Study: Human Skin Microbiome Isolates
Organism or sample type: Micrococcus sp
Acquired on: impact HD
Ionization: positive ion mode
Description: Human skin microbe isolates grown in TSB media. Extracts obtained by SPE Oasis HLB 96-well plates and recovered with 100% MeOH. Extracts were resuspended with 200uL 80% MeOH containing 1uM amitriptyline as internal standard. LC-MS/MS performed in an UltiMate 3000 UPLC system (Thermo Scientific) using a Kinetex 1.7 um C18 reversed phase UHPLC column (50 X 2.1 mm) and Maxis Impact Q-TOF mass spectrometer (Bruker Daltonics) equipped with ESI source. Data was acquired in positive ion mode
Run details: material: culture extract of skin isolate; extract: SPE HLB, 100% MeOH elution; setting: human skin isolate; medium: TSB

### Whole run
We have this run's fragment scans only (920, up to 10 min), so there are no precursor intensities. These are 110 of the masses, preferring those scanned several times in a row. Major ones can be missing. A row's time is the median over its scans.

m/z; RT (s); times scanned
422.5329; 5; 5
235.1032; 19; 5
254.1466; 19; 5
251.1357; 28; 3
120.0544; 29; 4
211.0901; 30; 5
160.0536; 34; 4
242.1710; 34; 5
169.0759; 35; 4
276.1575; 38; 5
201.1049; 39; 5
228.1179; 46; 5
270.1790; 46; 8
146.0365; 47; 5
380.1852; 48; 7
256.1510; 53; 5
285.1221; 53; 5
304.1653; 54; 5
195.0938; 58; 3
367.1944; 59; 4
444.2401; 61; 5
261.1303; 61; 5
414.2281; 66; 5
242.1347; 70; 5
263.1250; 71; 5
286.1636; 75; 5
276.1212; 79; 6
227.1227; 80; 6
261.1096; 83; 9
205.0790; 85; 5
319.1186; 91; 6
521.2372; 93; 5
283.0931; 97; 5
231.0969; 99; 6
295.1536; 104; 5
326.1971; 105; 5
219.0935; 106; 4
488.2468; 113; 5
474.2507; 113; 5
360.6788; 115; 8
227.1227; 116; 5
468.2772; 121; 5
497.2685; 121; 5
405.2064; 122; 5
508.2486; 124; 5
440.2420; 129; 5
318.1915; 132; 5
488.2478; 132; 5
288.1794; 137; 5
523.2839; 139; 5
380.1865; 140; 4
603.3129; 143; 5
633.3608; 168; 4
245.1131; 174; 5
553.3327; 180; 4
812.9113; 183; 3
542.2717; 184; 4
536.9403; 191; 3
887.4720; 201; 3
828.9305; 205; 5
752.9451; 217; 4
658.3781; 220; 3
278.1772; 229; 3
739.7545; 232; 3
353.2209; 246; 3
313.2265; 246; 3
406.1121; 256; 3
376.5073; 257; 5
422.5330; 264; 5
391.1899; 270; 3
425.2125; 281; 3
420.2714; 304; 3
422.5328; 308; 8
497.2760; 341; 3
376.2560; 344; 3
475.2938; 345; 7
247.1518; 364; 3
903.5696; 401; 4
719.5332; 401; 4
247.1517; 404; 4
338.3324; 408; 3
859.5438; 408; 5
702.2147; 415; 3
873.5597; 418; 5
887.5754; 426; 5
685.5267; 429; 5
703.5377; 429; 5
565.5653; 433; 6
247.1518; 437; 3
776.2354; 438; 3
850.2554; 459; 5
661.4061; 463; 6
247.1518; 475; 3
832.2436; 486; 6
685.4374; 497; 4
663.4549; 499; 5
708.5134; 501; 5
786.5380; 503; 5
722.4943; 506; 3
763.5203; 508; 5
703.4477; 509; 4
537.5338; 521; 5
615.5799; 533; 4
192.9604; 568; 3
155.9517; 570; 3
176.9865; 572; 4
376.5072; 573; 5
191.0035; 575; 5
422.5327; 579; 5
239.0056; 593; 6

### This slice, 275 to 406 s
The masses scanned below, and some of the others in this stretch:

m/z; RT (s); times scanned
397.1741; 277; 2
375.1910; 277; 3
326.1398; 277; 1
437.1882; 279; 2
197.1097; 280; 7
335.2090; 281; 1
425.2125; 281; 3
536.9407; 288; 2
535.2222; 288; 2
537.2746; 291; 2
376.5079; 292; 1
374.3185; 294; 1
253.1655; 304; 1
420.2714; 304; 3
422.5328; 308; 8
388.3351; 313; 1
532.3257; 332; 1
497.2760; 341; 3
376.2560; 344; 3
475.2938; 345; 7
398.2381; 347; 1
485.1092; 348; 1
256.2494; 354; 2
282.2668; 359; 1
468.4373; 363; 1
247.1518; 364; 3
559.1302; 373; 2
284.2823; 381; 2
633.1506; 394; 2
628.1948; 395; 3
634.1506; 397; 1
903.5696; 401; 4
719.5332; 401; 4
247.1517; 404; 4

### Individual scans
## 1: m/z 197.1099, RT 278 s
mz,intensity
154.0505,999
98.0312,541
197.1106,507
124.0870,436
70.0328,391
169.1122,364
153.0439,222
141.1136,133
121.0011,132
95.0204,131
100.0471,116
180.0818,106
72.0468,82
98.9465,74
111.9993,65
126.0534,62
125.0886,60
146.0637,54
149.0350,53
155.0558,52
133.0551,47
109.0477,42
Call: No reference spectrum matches. Formula: undetermined.

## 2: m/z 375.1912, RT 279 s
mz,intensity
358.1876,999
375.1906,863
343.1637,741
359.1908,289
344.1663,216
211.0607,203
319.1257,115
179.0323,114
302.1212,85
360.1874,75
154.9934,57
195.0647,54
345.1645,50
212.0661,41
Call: Tentative composition C20H27N2O5+. This ion alone may not settle the call.

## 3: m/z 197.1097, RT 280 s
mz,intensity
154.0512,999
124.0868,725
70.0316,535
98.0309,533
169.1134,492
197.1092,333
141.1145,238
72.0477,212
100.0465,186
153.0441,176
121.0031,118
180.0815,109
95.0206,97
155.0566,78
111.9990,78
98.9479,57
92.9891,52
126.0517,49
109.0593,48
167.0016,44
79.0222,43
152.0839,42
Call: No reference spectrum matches. Formula: undetermined. Precursor loses CO to 169.1134.

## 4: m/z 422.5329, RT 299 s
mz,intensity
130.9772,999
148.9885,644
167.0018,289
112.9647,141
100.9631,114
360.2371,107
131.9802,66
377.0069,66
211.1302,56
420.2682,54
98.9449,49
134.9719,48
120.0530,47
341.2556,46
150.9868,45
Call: Reads as inorganic or metal-containing ion. (p = 0.80)

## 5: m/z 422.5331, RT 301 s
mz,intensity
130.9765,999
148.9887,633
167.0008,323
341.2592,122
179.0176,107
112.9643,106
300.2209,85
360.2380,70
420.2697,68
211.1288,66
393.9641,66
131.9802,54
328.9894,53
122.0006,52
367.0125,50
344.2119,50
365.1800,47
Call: Reads as inorganic or metal-containing ion. (p = 0.80)

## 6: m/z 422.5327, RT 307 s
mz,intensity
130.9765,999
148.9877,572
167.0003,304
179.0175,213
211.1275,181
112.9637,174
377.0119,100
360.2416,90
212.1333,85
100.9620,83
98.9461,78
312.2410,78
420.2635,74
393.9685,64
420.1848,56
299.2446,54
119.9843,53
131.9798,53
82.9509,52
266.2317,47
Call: Reads as inorganic or metal-containing ion. (p = 0.80)

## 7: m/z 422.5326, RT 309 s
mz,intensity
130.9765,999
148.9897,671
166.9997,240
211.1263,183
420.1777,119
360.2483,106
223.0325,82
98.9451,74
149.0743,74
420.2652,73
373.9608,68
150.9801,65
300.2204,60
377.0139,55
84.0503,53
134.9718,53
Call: Reads as inorganic or metal-containing ion. (p = 0.80)

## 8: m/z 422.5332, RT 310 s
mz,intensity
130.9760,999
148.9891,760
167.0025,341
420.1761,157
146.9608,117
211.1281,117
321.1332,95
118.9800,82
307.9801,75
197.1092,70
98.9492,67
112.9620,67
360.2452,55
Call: Reads as inorganic or metal-containing ion. (p = 0.80)

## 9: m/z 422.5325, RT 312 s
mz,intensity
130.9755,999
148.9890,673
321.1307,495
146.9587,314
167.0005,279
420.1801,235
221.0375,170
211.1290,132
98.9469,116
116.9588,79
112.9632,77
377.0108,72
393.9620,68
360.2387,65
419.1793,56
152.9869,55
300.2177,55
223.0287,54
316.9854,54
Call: Reads as inorganic or metal-containing ion. This scan alone may not settle the call. (p = 0.78)

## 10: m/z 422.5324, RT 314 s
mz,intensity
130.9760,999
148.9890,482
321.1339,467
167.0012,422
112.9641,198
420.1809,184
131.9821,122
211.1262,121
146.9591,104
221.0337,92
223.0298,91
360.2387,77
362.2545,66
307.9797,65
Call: Reads as inorganic or metal-containing ion. (p = 0.80)

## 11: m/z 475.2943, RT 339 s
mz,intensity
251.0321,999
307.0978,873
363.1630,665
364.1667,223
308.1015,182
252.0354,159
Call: Tentative composition C26H35N8O+. This ion alone may not settle the call. Much of the strong signal is not assigned to this ion.

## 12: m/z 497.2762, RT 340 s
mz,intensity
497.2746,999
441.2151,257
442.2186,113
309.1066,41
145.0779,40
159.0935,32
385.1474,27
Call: Tentative composition C26H34N8NaO+. This scan alone may not settle the call.

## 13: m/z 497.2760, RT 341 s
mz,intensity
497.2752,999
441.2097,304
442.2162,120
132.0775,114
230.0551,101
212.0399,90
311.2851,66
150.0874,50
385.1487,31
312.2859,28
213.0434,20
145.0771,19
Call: Tentative composition C26H34N8NaO+. This scan alone may not settle the call.

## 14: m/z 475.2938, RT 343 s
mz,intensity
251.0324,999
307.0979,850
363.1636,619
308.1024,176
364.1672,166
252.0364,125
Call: Tentative composition C26H35N8O+. This ion alone may not settle the call. Much of the strong signal is not assigned to this ion.

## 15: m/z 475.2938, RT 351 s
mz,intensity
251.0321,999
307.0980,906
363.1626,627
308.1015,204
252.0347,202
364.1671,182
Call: Tentative composition C26H35N8O+. This ion alone may not settle the call. Much of the strong signal is not assigned to this ion.

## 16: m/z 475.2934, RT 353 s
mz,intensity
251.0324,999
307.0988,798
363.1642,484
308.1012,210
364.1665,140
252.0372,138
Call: Tentative composition C26H35N8O+. This ion alone may not settle the call. Much of the strong signal is not assigned to this ion.

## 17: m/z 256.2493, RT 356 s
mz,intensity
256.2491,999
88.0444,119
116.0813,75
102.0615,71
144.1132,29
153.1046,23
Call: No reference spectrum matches. Formula: undetermined.

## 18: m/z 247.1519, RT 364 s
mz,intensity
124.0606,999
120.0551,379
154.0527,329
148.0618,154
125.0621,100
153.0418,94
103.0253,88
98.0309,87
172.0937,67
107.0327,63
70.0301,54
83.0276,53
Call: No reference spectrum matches. Formula: undetermined.

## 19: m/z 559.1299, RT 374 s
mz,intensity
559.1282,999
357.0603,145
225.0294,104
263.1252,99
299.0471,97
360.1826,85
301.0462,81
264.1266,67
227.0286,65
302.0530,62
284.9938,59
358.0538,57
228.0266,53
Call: Tentative composition C26H25ClN6NaO3S+. This scan alone may not settle the call. (p = 0.69).
Candidates for C26H25ClN6O3S [M+Na]+, with the chance of each:
N#CCCN(C1CCCC1)S(=O)(=O)c1ccc(Nc2ncc3c(n2)-c2ccc(Cl)cc2NC(=O)C3)cc1 0.08
[C-]#[N+]CCN(C1CCCC1)S(=O)(=O)c1ccc(Nc2ncc3c(n2)-c2ccc(Cl)cc2NC(=O)C3)cc1 0.03
other 0.89
Annotated peaks:
228.0266: C5H8ClN5NaO2+
264.1266: C14H19ClN3+
302.0530: C15H9N3NaO3+
358.0538: C21H12NO3S+
360.1826: C21H22N5O+
559.1282: precursor

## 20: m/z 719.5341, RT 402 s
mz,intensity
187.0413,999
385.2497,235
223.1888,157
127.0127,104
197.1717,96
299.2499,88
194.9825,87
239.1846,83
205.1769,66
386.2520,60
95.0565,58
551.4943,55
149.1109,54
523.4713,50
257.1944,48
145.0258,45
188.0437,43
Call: Tentative composition C38H76N2O8P+. This ion alone may not settle the call. (p = 0.52).
Annotated peaks:
145.0258: C2H10O5P+
523.4713: C33H63O4+

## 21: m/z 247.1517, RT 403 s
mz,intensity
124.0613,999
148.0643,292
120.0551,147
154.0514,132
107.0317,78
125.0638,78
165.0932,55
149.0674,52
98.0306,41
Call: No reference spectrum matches. Formula: undetermined.

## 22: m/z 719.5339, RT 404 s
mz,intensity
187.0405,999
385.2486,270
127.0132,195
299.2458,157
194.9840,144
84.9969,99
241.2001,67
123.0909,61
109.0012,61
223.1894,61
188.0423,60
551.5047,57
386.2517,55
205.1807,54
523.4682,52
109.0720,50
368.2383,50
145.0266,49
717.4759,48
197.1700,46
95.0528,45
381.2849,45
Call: Tentative composition C38H76N2O8P+. This ion alone may not settle the call.

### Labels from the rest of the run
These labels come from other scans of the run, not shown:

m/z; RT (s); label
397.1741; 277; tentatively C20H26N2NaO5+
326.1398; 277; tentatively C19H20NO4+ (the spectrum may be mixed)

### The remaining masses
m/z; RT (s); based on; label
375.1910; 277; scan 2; tentatively C20H27N2O5+
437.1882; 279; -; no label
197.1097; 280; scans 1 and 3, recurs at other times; no label (perhaps background, or a peak's tail)
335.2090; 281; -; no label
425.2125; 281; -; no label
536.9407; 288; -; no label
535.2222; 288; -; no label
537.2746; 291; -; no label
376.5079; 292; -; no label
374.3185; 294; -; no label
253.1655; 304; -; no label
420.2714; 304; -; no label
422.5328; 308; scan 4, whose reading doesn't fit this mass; no label
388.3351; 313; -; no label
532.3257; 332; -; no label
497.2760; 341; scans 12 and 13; tentatively C26H34N8NaO+
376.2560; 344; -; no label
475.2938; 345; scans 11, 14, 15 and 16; tentatively C26H35N8O+ (the spectrum may be mixed)
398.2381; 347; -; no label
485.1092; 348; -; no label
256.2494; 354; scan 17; no label
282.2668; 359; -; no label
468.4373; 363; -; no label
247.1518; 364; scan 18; no label
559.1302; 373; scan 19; tentatively C26H25ClN6NaO3S+
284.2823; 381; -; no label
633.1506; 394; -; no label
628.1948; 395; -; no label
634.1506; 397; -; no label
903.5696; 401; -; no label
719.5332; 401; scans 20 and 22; tentatively C38H76N2O8P+
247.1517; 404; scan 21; no label